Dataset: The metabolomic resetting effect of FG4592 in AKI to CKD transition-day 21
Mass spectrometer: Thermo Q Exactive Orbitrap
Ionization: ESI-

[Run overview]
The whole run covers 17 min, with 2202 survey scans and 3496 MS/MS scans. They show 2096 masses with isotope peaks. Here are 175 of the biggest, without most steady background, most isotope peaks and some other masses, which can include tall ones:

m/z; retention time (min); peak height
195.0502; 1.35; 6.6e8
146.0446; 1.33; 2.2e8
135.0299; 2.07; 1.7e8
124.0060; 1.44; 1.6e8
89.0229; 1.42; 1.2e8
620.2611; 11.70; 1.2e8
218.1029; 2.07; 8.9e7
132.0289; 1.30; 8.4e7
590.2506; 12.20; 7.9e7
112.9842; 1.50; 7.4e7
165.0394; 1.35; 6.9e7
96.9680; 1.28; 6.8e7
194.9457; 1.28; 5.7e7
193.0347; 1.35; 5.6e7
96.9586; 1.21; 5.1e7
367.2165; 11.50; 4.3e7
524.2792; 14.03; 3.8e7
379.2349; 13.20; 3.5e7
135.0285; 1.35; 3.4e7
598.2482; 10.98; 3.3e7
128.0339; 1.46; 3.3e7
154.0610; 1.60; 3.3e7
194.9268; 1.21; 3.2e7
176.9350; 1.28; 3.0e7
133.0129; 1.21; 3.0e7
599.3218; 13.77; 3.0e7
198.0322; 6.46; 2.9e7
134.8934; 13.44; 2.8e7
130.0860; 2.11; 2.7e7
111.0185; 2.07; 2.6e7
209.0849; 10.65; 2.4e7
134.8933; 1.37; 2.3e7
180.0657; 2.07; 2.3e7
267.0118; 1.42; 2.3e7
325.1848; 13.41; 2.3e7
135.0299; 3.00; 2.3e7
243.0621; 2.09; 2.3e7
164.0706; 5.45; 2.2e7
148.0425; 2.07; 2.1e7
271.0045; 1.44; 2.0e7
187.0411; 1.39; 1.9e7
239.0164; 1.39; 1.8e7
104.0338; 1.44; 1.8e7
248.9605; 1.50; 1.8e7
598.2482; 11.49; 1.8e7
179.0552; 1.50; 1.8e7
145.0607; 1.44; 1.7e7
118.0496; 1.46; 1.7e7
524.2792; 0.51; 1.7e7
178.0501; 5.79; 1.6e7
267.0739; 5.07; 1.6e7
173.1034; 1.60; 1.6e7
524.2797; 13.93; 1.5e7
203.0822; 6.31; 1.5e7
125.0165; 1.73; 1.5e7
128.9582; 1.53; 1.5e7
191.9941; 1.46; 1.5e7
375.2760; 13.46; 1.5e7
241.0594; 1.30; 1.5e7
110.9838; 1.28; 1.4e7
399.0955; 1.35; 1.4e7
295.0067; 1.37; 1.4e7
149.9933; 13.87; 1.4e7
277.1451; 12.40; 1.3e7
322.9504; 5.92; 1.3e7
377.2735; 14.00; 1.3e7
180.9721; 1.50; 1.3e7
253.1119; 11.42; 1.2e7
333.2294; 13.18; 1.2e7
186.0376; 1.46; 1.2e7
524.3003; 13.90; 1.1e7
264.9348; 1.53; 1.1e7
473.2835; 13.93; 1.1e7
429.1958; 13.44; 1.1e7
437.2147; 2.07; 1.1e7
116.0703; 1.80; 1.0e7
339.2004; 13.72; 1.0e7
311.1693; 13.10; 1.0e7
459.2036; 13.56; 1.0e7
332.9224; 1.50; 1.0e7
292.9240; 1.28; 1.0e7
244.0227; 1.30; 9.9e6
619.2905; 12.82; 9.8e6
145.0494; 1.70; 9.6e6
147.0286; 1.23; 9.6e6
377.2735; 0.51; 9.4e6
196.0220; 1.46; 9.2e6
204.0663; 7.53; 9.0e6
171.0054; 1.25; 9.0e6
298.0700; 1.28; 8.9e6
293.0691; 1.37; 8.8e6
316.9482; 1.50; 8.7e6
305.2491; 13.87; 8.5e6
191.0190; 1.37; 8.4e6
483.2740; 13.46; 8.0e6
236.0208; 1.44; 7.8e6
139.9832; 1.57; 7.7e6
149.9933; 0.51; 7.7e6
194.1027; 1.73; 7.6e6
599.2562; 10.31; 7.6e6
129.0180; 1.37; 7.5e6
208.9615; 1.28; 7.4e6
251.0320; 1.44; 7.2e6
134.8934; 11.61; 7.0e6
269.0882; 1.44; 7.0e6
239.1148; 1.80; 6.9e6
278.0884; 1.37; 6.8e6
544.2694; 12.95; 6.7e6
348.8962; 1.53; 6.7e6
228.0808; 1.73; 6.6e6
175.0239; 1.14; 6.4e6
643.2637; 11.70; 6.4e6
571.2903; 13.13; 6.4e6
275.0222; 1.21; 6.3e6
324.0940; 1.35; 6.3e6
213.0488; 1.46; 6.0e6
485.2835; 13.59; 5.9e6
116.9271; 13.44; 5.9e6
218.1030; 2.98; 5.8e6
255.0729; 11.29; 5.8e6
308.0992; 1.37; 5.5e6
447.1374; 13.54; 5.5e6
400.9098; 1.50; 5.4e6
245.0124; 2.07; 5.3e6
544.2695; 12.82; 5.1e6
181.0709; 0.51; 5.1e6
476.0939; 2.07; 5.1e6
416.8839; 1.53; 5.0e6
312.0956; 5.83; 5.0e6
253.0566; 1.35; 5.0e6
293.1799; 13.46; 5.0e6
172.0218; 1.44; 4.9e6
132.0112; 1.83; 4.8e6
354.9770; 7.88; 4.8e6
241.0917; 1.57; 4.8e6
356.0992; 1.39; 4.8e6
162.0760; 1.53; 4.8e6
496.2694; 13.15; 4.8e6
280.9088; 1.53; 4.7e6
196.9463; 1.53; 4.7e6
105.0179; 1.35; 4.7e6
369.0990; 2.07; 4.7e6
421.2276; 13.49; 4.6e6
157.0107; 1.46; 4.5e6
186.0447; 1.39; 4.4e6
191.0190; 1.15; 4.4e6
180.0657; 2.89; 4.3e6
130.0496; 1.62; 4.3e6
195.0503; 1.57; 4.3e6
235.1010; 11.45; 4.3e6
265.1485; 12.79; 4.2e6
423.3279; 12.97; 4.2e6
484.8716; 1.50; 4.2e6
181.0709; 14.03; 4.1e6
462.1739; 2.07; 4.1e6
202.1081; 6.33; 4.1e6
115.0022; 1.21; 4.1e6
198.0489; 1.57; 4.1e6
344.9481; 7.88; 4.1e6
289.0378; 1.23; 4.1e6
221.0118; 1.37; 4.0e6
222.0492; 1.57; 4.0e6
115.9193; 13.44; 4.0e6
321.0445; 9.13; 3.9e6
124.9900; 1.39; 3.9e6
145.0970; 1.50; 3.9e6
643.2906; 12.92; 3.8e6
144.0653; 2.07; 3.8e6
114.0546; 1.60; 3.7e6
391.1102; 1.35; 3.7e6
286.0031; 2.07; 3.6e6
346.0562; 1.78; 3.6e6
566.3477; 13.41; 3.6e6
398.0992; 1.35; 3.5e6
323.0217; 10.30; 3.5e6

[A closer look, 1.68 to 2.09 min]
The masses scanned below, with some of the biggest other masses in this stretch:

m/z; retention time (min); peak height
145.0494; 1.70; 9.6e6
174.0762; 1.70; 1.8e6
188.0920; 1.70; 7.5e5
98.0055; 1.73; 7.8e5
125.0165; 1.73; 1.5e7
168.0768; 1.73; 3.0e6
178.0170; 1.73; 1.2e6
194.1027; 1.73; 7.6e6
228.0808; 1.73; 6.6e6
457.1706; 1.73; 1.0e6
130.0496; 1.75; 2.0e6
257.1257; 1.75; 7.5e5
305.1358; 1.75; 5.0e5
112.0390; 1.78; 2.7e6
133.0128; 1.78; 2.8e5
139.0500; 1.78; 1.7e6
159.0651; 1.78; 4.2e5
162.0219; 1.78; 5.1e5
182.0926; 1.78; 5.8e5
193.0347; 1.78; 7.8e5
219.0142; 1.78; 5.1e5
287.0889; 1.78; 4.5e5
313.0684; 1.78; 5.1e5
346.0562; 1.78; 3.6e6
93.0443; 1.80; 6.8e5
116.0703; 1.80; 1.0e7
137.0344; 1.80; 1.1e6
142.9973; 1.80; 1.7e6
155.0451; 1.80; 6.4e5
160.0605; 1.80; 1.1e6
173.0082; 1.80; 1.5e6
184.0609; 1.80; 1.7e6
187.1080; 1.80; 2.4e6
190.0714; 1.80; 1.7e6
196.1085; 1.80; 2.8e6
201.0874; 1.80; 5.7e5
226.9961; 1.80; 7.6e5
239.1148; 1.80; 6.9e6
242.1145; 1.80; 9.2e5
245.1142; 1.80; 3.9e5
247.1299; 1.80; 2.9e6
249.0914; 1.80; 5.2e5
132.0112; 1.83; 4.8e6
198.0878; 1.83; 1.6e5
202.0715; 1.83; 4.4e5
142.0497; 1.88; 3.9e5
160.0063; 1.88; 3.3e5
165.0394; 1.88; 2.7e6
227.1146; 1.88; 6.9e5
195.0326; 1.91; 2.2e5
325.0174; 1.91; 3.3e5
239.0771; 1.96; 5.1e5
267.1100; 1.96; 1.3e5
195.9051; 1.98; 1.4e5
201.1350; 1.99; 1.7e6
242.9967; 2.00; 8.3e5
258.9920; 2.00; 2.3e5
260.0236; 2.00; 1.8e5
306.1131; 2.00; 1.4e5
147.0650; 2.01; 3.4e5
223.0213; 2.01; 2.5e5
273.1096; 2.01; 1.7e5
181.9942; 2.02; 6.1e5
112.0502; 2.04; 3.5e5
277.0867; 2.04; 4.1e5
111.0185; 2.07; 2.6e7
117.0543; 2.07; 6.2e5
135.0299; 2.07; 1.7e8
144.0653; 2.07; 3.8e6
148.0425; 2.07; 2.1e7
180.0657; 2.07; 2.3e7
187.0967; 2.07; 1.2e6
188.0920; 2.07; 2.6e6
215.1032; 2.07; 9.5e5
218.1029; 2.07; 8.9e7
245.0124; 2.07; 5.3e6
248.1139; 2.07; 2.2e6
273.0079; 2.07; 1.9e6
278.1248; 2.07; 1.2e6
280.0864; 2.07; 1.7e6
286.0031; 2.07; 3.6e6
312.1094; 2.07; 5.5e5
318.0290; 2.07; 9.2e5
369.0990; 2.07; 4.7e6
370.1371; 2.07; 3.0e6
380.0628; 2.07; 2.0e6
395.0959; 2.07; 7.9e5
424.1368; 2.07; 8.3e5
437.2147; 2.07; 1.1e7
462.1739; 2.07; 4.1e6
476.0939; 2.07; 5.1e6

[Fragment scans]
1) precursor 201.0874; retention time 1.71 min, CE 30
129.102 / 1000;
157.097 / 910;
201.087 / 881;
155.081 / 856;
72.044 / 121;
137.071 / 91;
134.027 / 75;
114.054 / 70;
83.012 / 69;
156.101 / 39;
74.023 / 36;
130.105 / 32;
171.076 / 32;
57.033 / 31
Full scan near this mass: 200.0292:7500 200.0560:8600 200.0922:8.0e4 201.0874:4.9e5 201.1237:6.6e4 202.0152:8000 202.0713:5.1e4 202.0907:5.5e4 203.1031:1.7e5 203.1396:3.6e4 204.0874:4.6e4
Ion formula C8H13N2O4-; adduct and structure open.
Peak assignments: 72.044 C3H6NO-; 83.012 C4H3O2-; 114.054 C5H8NO2- (C3H5NO2 lost); 129.102 C6H13N2O- (C2O3 lost); 137.071 C7H9N2O- (CH2O2 + H2O lost); 155.081 C7H11N2O2- (CH2O2 lost); 157.097 C7H13N2O2- (CO2 lost); 201.087 C8H13N2O4- precursor

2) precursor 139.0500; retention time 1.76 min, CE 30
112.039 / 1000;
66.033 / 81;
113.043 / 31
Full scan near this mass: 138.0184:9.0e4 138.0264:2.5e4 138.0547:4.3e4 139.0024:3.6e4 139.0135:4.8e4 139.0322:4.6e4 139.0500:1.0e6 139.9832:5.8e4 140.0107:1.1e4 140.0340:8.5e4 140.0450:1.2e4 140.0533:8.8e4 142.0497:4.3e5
Ion C6H7N2O2-, likely [M-H]- of C6H8N2O2; structure open.
Peak assignments: 66.033 C4H4N- (C2H3NO2 lost); 112.039 C5H6NO2- (HCN lost)

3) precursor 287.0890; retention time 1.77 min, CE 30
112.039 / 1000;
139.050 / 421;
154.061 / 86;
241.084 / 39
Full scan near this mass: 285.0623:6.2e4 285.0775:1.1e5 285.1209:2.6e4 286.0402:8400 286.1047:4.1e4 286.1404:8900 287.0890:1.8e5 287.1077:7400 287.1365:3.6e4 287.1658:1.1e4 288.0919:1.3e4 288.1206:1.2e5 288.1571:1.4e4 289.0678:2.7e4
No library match. Ranked ion formulas (unconfirmed): C11H15N2O7- 0.56. Under C11H15N2O7-: assigned ions: 139.050 C6H7N2O2-, 112.039 C5H6NO2-.

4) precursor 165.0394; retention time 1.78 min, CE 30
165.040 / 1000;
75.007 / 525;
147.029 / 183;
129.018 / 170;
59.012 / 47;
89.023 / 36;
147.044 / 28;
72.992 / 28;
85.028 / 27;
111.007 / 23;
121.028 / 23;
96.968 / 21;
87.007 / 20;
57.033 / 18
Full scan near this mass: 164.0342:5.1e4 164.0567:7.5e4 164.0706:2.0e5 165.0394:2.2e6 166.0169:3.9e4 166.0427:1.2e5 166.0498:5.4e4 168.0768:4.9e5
[M-H]- of C5H10O6, probably Xylonic acid, O=C(O)C(O)C(O)C(O)CO.
Peak assignments: 59.012 C2H3O2- acetate or sugar cross-ring ion; 72.992 C2HO3- (C3H8O3 lost); 75.007 C2H3O3- (C3H6O3 lost); 85.028 C4H5O2- (CH4O4 lost); 89.023 C3H5O3- (C2H4O3 lost); 111.007 C5H3O3- (3 H2O lost); 129.018 C5H5O4- (2 H2O lost); 147.029 C5H7O5- (H2O lost); 165.040 C5H9O6- precursor
Chance of each structure for C5H10O6 [M-H]-: 77% Xylonic acid, O=C(O)C(O)C(O)C(O)CO; 23% none of these

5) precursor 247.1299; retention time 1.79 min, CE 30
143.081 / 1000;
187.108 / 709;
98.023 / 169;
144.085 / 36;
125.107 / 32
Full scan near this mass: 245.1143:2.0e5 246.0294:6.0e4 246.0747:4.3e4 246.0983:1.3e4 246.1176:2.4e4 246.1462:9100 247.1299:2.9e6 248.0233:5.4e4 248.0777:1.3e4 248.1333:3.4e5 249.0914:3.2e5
Best ion formula, uncertain: C10H19N2O5-. Another ion of the same compound would help confirm this.
Peak assignments: 98.023 C4H4NO2-; 143.081 C6H11N2O2-; 187.108 C8H15N2O3- (C2H4O2 lost)

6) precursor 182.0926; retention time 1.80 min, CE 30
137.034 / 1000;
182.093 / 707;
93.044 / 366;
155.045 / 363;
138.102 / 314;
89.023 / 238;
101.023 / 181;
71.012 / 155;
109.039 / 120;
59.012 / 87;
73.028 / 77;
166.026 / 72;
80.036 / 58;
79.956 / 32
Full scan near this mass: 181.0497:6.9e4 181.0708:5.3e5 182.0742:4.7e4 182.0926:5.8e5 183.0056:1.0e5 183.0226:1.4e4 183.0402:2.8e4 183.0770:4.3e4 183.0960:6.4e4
Ion C8H12N3O2-, likely [M-H]- of C8H13N3O2; structure open.
Peak assignments: 71.012 C3H3O2-; 73.028 C3H5O2-; 93.044 C5H5N2- (C3H7NO2 lost); 109.039 C5H5N2O- (C3H7NO lost); 137.034 C6H5N2O2- (C2H7N lost); 138.102 C7H12N3- (CO2 lost); 182.093 C8H12N3O2- precursor
Chance of each structure for C8H13N3O2 [M-H]-: 41% 2-(dimethylamino)-3-(1H-imidazol-5-yl)propanoic acid, CN(C)C(Cc1cnc[nH]1)C(=O)O; 19% 2-(ethylamino)-3-(1H-imidazol-5-yl)propanoic acid, CCNC(Cc1cnc[nH]1)C(=O)O; 40% none of these

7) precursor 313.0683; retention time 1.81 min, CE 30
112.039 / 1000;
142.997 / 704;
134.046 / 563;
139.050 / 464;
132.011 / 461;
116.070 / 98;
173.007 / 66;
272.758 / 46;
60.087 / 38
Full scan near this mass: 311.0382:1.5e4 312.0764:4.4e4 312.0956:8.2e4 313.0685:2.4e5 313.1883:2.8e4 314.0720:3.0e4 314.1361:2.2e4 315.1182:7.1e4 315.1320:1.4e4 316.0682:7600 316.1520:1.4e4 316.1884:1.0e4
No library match. Ranked ion formulas (unconfirmed): C13H17N2O3S2- 0.21; C11H14N4O5P- 0.21. By mass alone: 142.997 C5H3O5-, 116.070 C5H10NO2-.

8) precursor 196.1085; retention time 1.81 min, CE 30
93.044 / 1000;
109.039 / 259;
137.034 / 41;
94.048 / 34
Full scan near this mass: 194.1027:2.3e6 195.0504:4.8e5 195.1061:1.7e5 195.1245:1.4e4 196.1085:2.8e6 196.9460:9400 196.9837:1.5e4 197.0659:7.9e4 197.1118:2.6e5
Ion C9H14N3O2-, likely [M-H]- of C9H15N3O2; structure open.
Peak assignments: 93.044 C5H5N2-; 109.039 C5H5N2O- (C4H9NO lost); 137.034 C6H5N2O2- (C3H9N lost)
Chance of each structure for C9H15N3O2 [M-H]-: 49% Hercynine, C[N+](C)(C)C(Cc1cnc[nH]1)C(=O)[O-]; 51% none of these

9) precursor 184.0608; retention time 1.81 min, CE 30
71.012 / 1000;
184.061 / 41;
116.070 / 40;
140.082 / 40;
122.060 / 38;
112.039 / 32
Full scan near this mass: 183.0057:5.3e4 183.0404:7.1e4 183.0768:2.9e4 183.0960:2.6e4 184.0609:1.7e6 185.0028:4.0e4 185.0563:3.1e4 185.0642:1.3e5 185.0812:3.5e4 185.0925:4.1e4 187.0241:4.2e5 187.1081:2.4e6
Ion formula C8H10NO4-; adduct and structure open.
Peak assignments: 71.012 C3H3O2-; 184.061 C8H10NO4- precursor

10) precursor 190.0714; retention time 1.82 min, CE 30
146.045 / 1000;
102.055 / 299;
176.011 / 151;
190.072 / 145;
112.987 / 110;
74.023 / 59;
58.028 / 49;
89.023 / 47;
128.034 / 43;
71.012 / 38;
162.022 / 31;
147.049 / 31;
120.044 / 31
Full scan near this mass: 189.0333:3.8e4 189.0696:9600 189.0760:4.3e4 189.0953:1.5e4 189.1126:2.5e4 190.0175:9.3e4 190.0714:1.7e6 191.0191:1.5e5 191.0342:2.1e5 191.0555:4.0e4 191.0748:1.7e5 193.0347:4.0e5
Ion formula C7H12NO5-; adduct and structure open.
Peak assignments: 58.028 C2H4NO-; 74.023 C2H4NO2-; 89.023 C3H5O3-; 102.055 C4H8NO2- (C3H4O3 lost); 112.987 C4HO4-; 128.034 C5H6NO3- (C2H6O2 lost); 146.045 C5H8NO4- (C2H4O lost); 190.072 C7H12NO5- precursor

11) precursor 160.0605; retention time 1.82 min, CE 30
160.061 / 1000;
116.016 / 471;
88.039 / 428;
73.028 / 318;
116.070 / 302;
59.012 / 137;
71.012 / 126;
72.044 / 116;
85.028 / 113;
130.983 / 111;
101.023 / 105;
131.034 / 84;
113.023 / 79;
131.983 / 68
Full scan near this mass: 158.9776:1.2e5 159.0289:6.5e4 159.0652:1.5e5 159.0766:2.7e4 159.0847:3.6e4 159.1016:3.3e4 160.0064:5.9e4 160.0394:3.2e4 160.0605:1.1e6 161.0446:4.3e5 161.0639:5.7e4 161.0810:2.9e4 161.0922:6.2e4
Ion formula C6H10NO4-; adduct and structure open.
Peak assignments: 59.012 C2H3O2-; 71.012 C3H3O2- (C3H7NO2 lost); 72.044 C3H6NO- (C3H4O3 lost); 73.028 C3H5O2- (C3H5NO2 lost); 85.028 C4H5O2- (C2H5NO2 lost); 88.039 C3H6NO2- (C3H4O2 lost); 101.023 C4H5O3- (C2H5NO lost); 113.023 C5H5O3- (CH5NO lost); 116.070 C5H10NO2- (CO2 lost); 131.034 C5H7O4- (CH3N lost); 160.061 C6H10NO4- precursor

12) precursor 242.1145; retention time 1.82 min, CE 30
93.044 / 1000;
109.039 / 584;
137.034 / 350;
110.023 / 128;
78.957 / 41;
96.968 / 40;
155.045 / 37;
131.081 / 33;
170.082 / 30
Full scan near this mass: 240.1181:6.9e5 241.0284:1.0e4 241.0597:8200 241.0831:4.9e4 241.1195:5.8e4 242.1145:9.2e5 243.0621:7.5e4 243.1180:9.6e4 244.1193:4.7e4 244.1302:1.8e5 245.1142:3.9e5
Ion formula C10H16N3O4-; adduct and structure open. Class: Carboxylic acids and derivatives. Another ion of the same compound would help confirm this.
Peak assignments: 93.044 C5H5N2-; 109.039 C5H5N2O-; 110.023 C5H4NO2-; 137.034 C6H5N2O2-

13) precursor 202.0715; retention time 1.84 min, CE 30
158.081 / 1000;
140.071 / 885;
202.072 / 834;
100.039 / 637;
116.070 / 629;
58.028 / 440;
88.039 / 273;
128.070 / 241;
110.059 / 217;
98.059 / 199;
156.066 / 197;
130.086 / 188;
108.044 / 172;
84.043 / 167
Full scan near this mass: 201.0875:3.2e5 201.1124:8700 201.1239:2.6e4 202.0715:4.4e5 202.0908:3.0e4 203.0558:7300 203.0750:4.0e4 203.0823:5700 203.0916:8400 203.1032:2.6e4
Ion formula C8H12NO5-; adduct and structure open.
Peak assignments: 58.028 C2H4NO-; 84.043 C4H6NO-; 88.039 C3H6NO2-; 98.059 C5H8NO-; 100.039 C4H6NO2-; 108.044 C6H6NO- (C2H6O4 lost); 110.059 C6H8NO- (C2H4O4 lost); 116.070 C5H10NO2- (C3H2O3 lost); 128.070 C6H10NO2- (C2H2O3 lost); 130.086 C6H12NO2- (C2O3 lost); 140.071 C7H10NO2- (CH2O3 lost); 156.066 C7H10NO3- (CH2O2 lost); 158.081 C7H12NO3- (CO2 lost); 202.072 C8H12NO5- precursor

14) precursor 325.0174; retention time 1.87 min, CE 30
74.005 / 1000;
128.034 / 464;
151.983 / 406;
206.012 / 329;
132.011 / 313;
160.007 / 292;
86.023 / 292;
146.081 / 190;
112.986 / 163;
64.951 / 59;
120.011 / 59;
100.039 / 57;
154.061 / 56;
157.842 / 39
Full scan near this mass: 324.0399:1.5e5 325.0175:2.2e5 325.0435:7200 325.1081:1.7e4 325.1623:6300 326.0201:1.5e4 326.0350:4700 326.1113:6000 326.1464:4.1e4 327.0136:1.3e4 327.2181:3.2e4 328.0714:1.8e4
Ion C9H13N2O7S2-, likely [M-H]- of C9H14N2O7S2; structure open.
Peak assignments: 64.951 HS2-; 74.005 C2H4NS-; 86.023 C3H4NO2-; 100.039 C4H6NO2-; 112.986 C4HO4-; 120.011 C3H6NO2S-; 128.034 C5H6NO3-; 132.011 C4H6NO2S-; 146.081 C6H12NO3-; 160.007 C5H6NO3S-; 206.012 C6H8NO5S-
Chance of each structure for C9H14N2O7S2 [M-H]-: 13% COC(=O)C(=O)NC(CSSCC(N)C(=O)O)C(=O)O (in silico); 3% COC(=O)C(CSSCC(N)C(=O)O)NC(=O)C(=O)O (in silico); 84% none of these

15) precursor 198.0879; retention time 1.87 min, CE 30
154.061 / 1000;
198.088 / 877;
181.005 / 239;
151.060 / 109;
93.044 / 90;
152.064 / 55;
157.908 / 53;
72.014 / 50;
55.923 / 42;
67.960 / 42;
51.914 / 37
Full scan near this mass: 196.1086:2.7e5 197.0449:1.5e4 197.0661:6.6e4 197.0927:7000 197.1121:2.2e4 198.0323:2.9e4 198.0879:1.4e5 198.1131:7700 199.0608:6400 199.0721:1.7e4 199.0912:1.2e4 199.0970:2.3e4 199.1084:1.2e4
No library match. Ranked ion formulas (unconfirmed): C8H12N3O3- 0.10.

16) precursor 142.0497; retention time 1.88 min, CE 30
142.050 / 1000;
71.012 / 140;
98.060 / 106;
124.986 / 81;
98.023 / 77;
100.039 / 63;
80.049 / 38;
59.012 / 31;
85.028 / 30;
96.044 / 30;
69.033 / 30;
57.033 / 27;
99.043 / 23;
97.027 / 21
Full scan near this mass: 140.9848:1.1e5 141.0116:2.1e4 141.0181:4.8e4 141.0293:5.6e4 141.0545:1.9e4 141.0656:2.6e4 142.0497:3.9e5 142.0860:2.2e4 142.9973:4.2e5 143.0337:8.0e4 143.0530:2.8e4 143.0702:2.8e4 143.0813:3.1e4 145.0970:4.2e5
Ion formula C6H8NO3-; adduct and structure open.
Peak assignments: 57.033 C3H5O- (C3H3NO2 lost); 59.012 C2H3O2- (C4H5NO lost); 69.033 C4H5O- (C2H3NO2 lost); 71.012 C3H3O2- (C3H5NO lost); 80.049 C5H6N- (CH2O3 lost); 85.028 C4H5O2- (C2H3NO lost); 96.044 C5H6NO- (CH2O2 lost); 97.027 C5H5O2- (CH3NO lost); 98.023 C4H4NO2- (C2H4O lost); 98.060 C5H8NO- (CO2 lost); 99.043 C5H7O2- (HNCO lost); 100.039 C4H6NO2- (C2H2O lost); 142.050 C6H8NO3- precursor

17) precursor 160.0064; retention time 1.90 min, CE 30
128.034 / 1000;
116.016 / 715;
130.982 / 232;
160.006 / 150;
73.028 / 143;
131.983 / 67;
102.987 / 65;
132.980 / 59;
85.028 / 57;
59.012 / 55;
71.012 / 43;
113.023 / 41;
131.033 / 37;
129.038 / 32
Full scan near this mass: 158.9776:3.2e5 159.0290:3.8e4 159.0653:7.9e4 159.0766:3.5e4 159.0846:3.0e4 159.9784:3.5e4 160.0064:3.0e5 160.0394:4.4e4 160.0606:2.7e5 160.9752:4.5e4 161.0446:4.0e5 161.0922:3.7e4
Ion formula C5H6NO3S-; adduct and structure open. Another ion of the same compound would help confirm this.
Peak assignments: 59.012 C2H3O2-; 71.012 C3H3O2- (C2H3NOS lost); 73.028 C3H5O2- (C2HNOS lost); 85.028 C4H5O2- (CHNOS lost); 113.023 C5H5O3- (HNS lost); 116.016 C4H6NOS- (CO2 lost); 128.034 C5H6NO3- (S lost); 160.006 C5H6NO3S- precursor

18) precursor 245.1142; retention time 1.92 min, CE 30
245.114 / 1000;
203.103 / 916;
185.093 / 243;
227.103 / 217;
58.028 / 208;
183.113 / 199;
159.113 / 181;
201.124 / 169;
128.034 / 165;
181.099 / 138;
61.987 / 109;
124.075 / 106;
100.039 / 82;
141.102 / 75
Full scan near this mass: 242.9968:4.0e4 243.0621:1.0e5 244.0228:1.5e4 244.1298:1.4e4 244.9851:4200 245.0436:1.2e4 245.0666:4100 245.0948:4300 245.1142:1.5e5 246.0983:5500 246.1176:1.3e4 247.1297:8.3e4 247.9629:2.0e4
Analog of Aceglutamide (CC(=O)NC(CCC(N)=O)C(=O)O); mass difference +58.0419, +C3H6O. That gives C10H18N2O5 ([M-H]-). The formula is firmer than the structure.
Peak assignments: 58.028 C2H4NO-; 100.039 C4H6NO2-; 124.075 C7H10NO-; 128.034 C5H6NO3-; 141.102 C7H13N2O-; 159.113 C7H15N2O2- (C3H2O3 lost); 183.113 C9H15N2O2- (CH2O3 lost); 185.093 C8H13N2O3- (C2H4O2 lost); 201.124 C9H17N2O3- (CO2 lost); 203.103 C8H15N2O4- (C2H2O lost); 227.103 C10H15N2O4- (H2O lost); 245.114 C10H17N2O5- precursor

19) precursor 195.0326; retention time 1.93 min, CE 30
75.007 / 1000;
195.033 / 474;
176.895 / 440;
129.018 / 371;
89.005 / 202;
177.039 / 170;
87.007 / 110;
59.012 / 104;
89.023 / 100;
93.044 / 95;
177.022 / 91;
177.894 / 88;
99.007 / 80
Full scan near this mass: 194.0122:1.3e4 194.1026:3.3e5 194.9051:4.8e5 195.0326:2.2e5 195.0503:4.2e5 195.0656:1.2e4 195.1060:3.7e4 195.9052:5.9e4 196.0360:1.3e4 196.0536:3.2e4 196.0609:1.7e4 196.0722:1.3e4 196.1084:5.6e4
Ion C6H11O5S-, likely [M-H]- of C6H12O5S; structure open.
Peak assignments: 59.012 C2H3O2-; 75.007 C2H3O3-; 87.007 C3H3O3-; 89.005 C3H5OS-; 89.023 C3H5O3-; 99.007 C4H3O3-; 129.018 C5H5O4-; 177.022 C6H9O4S- (H2O lost); 195.033 C6H11O5S- precursor
Chance of each structure for C6H12O5S [M-H]-: 17% CSCC(O)C(O)C(O)C(=O)O (in silico); 4% 6-methylsulfanyloxane-2,3,4,5-tetrol, CSC1OC(O)C(O)C(O)C1O; 4% S-methyl (2R,3R,4R)-2,3,4,5-tetrahydroxypentanethioate, CSC(=O)C(O)C(O)C(O)CO; 75% none of these

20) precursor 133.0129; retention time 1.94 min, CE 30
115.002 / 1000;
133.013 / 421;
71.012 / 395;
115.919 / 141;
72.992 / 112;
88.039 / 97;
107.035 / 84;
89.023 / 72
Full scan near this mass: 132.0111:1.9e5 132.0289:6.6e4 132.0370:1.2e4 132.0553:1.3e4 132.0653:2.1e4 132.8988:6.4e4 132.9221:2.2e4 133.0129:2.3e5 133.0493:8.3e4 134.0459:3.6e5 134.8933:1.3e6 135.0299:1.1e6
Neutral formula C4H6O5 ([M-H]-); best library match Malic acid, SMILES O=C(O)CC(O)C(=O)O.
Peak assignments: 71.012 C3H3O2- (CH2O3 lost); 72.992 C2HO3- (C2H4O2 lost); 89.023 C3H5O3- (CO2 lost); 115.002 C4H3O4- (H2O lost); 133.013 C4H5O5- precursor

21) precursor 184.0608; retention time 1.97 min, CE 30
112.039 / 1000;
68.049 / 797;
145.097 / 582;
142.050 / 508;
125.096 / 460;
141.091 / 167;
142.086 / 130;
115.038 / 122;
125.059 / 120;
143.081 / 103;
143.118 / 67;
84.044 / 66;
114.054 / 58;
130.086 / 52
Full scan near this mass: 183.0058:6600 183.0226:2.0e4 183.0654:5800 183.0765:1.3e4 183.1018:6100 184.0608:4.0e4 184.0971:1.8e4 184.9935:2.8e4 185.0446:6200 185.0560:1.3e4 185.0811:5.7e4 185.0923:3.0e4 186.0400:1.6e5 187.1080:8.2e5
Best ion formula, uncertain: C8H10NO4-.
Peak assignments: 68.049 C4H6N-; 84.044 C4H6NO-; 112.039 C5H6NO2- (C3H4O2 lost); 114.054 C5H8NO2- (C3H2O2 lost); 115.038 C5H7O3- (C3H3NO lost); 125.059 C7H9O2- (CHNO2 lost); 142.050 C6H8NO3- (C2H2O lost)

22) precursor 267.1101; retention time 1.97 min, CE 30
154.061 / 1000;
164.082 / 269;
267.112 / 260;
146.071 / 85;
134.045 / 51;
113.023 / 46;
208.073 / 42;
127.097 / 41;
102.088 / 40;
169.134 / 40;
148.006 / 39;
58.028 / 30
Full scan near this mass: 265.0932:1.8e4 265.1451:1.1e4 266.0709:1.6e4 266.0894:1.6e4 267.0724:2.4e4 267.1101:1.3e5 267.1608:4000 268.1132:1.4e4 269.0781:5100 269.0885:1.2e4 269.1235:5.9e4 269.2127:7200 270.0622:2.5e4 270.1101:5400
Likely N-Acetyl-L-carnosine, CC(=O)NCCC(=O)NC(Cc1cnc[nH]1)C(=O)O or a close isomer (C11H16N4O4, [M-H]-).
Peak assignments: 113.023 C5H5O3-; 127.097 C5H11N4-; 134.045 C4H8NO4-; 146.071 C8H8N3-; 154.061 C6H8N3O2-; 164.082 C8H10N3O-
Chance of each structure for C11H16N4O4 [M-H]-: 21% N-Acetyl-L-carnosine, CC(=O)NCCC(=O)NC(Cc1cnc[nH]1)C(=O)O; 79% none of these

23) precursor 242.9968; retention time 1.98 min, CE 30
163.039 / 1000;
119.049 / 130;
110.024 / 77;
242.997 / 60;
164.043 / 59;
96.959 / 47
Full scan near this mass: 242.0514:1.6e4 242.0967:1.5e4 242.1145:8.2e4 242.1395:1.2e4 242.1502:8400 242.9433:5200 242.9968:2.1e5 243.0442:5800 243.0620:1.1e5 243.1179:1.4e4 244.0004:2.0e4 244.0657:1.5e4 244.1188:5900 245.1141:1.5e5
Ion C9H7O6S-, likely [M-H]- of C9H8O6S; structure open.
Peak assignments: 96.959 HO4S-; 119.049 C8H7O-; 163.039 C9H7O3- (SO3 lost); 242.997 C9H7O6S- precursor

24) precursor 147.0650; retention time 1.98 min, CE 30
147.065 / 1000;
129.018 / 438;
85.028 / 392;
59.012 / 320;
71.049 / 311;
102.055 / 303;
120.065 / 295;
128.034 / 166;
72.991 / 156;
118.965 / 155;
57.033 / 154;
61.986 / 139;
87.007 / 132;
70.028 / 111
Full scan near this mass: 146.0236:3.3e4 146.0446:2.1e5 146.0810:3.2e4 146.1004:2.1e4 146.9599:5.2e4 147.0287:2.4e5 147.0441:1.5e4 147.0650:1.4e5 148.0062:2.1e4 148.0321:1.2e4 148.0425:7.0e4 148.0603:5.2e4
Best ion formula, uncertain: C6H11O4-. The spectrum may be mixed.
Peak assignments: 57.033 C3H5O- (C3H6O3 lost); 59.012 C2H3O2- (C4H8O2 lost); 71.049 C4H7O- (C2H4O3 lost); 72.991 C2HO3- (C4H10O lost); 85.028 C4H5O2- (C2H6O2 lost); 87.007 C3H3O3- (C3H8O lost); 147.065 C6H11O4- precursor

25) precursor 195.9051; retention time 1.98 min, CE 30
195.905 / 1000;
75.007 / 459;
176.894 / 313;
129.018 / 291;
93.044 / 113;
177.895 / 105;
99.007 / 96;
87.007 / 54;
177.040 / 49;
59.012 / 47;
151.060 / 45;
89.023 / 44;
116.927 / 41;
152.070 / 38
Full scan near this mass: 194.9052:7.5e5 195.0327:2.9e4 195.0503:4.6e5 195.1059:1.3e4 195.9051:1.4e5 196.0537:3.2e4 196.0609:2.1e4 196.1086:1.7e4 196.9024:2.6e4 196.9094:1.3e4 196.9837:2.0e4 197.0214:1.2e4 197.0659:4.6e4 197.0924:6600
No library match. No confident formula.

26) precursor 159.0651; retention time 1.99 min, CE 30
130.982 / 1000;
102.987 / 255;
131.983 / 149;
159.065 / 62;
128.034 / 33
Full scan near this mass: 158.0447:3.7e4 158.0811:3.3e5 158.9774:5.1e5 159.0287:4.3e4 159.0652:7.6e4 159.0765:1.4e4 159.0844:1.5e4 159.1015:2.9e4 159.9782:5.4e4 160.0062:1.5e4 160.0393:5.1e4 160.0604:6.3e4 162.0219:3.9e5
Best ion formula, uncertain: C7H11O4-. Some main peaks are unassigned, so the spectrum may be mixed. The spectrum may be mixed.

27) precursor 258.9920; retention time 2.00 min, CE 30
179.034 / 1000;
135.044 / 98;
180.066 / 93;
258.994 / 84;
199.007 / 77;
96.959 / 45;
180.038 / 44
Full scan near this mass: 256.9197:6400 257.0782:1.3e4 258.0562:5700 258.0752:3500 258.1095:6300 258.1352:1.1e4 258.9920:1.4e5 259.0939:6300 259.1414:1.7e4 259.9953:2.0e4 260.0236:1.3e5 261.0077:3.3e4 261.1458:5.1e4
Ion C9H7O7S-, likely [M-H]- of C9H8O7S; structure open.
Peak assignments: 96.959 HO4S-; 135.044 C8H7O2-; 179.034 C9H7O4- (SO3 lost)
Chance of each structure for C9H8O7S [M-H]-: 17% caffeic acid 3-sulfate, O=C(O)C=Cc1ccc(O)c(OS(=O)(=O)O)c1; 17% Caffeic acid 4-O-sulfate, O=C(O)C=Cc1ccc(OS(=O)(=O)O)c(O)c1; 66% none of these

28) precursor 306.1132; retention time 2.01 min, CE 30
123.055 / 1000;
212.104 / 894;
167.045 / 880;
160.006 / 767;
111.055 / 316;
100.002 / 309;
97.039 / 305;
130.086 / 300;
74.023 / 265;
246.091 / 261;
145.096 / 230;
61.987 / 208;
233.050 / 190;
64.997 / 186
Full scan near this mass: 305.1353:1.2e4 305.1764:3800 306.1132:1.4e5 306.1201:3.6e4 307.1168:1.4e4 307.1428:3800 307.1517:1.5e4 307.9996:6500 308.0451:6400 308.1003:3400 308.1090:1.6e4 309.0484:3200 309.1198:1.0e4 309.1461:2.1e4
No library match. No confident formula. Losses from the precursor: C2H4O2 to 246.091. By mass alone: 100.002 C3H2NO3-, 74.023 C2H4NO2-. Often a marker: 74.023 (glycinate); isomers are possible.

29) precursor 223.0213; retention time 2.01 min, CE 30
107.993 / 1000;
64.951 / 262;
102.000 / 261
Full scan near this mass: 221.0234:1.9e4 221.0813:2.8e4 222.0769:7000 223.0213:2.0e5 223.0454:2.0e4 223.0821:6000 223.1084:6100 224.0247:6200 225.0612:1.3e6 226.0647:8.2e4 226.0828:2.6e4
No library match. Ranked ion formulas (unconfirmed): C6H11N2O3S2- 0.85; C5H7N2O8- 0.09. The first would be C6H12N2O3S2 as [M-H]-. Under C6H11N2O3S2-: assigned ions: 107.993 C2H6NS2-, 102.000 C3H4NOS-, 64.951 HS2-.

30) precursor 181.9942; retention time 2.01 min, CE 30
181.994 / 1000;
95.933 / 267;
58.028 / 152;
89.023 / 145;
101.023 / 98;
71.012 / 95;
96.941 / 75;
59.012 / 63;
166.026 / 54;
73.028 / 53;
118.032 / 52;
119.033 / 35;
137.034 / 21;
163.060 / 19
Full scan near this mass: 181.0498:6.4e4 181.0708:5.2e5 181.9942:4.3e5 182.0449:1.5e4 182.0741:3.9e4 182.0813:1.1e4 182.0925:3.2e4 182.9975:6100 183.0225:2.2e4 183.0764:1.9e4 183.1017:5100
[M-H]- of C4H9NO3S2; best candidate, uncertain: O=S(O)(=S)N1CCOCC1.
Peak assignments: 58.028 C2H4NO-; 59.012 C2H3O2-; 71.012 C3H3O2-; 73.028 C3H5O2-; 89.023 C3H5O3- (CH3NS2 lost); 96.941 HO2S2- (C4H7NO lost); 101.023 C4H5O3- (H3NS2 lost); 118.032 C4H8NOS- (O2S lost); 181.994 C4H8NO3S2- precursor
Chance of each structure for C4H9NO3S2 [M-H]-: 54% O=S(O)(=S)N1CCOCC1; 46% none of these

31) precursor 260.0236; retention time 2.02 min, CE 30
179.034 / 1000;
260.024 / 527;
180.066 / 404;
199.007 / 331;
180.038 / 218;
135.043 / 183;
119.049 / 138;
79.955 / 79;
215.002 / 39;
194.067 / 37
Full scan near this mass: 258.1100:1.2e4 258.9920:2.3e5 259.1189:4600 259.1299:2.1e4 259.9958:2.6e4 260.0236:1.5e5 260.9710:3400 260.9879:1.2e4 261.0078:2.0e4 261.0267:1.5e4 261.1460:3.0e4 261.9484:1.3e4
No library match. Ranked ion formulas (unconfirmed): C9H10NO6S- 0.54. The first would be C9H11NO6S as [M-H]-. Under C9H10NO6S-: assigned product ions: 199.007 C8H7O4S-, 180.066 C9H10NO3-, 179.034 C9H7O4-, 135.043 C8H7O2-, 119.049 C8H7O-. Losses from the precursor: SO3 to 180.066.

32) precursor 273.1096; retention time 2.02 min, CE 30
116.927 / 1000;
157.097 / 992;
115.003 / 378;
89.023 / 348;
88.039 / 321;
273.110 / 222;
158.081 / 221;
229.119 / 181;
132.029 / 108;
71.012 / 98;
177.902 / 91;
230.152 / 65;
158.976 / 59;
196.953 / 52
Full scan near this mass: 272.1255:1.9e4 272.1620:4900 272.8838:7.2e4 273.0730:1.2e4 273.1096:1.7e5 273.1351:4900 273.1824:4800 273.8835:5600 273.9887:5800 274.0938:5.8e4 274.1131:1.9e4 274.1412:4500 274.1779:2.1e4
Ion formula C11H17N2O6-; adduct and structure open. A better scan would help confirm this.
Peak assignments: 71.012 C3H3O2-; 88.039 C3H6NO2-; 89.023 C3H5O3-; 115.003 C4H3O4-; 132.029 C4H6NO4-; 157.097 C7H13N2O2-; 158.081 C7H12NO3-; 229.119 C10H17N2O4- (CO2 lost)

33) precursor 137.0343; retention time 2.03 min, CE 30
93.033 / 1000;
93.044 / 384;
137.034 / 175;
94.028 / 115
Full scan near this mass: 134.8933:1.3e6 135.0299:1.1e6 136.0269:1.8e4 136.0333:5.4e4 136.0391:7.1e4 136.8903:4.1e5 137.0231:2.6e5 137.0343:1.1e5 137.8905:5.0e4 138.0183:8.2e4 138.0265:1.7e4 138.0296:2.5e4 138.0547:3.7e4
This mass peaks at the same time as that of scan 6, which has this ion among its fragments, so it may be a piece broken off in the ion source. Without that clue: Best ion formula, uncertain: C6H5N2O2-. The spectrum may be mixed.

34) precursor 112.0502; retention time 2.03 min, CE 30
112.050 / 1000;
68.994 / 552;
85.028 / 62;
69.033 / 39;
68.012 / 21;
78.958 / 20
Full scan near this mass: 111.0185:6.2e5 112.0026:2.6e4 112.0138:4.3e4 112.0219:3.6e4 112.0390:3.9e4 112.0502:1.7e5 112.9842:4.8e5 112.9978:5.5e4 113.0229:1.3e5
Best ion formula, uncertain: C4H6N3O-.

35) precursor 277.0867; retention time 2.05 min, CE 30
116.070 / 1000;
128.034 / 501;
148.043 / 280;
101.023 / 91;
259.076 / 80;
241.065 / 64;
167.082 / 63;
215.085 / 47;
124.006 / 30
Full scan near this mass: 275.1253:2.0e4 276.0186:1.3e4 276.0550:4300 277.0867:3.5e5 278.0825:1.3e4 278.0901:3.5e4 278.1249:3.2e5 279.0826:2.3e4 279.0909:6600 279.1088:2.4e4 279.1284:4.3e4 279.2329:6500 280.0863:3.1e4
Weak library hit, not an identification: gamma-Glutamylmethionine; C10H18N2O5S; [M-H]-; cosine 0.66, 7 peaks. Ranked ion formulas (unconfirmed): C10H17N2O5S- 0.29. Losses from the precursor: C5H7NO3 to 148.043. By mass alone: 116.070 C5H10NO2-.

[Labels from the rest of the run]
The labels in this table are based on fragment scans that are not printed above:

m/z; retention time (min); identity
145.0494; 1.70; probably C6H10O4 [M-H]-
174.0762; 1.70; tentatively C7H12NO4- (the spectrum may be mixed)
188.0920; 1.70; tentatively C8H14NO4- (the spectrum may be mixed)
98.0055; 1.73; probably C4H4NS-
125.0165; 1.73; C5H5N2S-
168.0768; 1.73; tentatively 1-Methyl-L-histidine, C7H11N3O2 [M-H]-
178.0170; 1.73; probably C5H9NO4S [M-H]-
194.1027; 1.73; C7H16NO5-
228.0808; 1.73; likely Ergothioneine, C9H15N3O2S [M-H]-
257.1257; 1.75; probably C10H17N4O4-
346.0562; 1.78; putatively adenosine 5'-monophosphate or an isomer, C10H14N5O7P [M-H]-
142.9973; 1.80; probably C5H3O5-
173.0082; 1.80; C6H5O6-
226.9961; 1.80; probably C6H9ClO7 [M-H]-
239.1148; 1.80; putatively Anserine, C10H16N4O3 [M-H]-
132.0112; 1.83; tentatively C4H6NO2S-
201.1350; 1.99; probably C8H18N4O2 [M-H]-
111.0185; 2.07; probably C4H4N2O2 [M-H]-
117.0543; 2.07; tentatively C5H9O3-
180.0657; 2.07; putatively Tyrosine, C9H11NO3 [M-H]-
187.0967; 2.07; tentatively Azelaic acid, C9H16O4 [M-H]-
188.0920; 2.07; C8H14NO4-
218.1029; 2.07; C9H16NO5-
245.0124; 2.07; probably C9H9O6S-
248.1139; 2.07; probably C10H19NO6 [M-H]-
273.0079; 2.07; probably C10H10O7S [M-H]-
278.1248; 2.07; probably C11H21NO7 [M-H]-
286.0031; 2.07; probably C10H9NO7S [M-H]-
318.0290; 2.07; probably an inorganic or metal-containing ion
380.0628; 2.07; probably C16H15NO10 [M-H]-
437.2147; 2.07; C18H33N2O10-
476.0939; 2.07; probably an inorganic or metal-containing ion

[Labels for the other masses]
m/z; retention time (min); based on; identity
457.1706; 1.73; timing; probably [2M-H]- of the molecule that gives 228.0808 (likely Ergothioneine)
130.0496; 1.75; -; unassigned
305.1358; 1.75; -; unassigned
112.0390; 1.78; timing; probably an in-source fragment of the molecule that gives 139.0500 (C6H8N2O2)
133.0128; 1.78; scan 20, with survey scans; probably an isotope peak of 132.0112, and not the ion that its scan alone suggests
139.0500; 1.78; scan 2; probably C6H8N2O2 [M-H]-
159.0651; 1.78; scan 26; tentatively C7H11O4- (the spectrum may be mixed)
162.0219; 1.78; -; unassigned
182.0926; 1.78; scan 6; probably C8H13N3O2 [M-H]-
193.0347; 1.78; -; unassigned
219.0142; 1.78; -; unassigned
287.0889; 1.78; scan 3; unassigned
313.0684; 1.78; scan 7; unassigned
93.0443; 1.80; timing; probably an in-source fragment of the molecule that gives 196.1085 (C9H15N3O2)
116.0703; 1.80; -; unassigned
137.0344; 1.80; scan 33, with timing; C6H5N2O2-, probably an in-source fragment of the molecule that gives 182.0926 (C8H13N3O2)
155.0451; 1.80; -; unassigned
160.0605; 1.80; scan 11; C6H10NO4-
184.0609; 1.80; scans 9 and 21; C8H10NO4-
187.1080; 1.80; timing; probably an in-source fragment of the molecule that gives 247.1299 (tentatively C10H19N2O5-)
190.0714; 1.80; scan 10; C7H12NO5-
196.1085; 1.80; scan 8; probably C9H15N3O2 [M-H]-
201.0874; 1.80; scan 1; C8H13N2O4-
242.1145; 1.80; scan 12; probably C10H16N3O4-
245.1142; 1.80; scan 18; probably C10H18N2O5 [M-H]-
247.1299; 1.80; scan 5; tentatively C10H19N2O5-
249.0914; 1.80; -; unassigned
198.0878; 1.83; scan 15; unassigned
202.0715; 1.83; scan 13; C8H12NO5-
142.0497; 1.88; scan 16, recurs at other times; C6H8NO3- (perhaps background, or a peak's tail)
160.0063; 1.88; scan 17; probably C5H6NO3S-
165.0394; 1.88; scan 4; likely Xylonic acid, C5H10O6 [M-H]-
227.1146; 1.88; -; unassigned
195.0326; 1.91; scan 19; probably C6H12O5S [M-H]-
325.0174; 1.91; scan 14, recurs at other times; probably C9H14N2O7S2 [M-H]- (perhaps background, or a peak's tail)
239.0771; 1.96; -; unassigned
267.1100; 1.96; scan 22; likely N-Acetyl-L-carnosine or an isomer, C11H16N4O4 [M-H]-
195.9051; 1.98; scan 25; unassigned
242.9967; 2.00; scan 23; probably C9H8O6S [M-H]-
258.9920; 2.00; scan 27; probably C9H8O7S [M-H]-
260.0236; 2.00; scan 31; unassigned
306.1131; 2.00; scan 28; unassigned
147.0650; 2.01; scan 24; tentatively C6H11O4- (the spectrum may be mixed)
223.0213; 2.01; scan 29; unassigned
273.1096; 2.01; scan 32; probably C11H17N2O6-
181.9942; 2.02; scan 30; tentatively O=S(O)(=S)N1CCOCC1, C4H9NO3S2 [M-H]-
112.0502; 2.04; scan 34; tentatively C4H6N3O-
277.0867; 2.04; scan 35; unassigned
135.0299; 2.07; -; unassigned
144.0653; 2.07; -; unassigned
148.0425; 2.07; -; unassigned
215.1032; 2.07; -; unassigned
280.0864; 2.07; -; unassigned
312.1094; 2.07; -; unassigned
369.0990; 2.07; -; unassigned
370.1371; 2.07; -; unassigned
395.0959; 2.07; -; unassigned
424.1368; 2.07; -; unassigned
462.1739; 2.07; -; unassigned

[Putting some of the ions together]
- At 1.73 min, 2 masses probably come from one molecule, likely Ergothioneine (C9H15N3O2S): 228.0808 [M-H]- and 457.1706 [2M-H]-.
- At 1.78 min, 2 masses probably come from one molecule, C6H8N2O2: 139.0500 [M-H]- and 112.0390 fragment.
- At 1.78 min, 2 masses probably come from one molecule, C8H13N3O2: 182.0926 [M-H]- and 137.0344 fragment.
- At 1.80 min, 2 masses probably come from one molecule, C9H15N3O2: 196.1085 [M-H]- and 93.0443 fragment.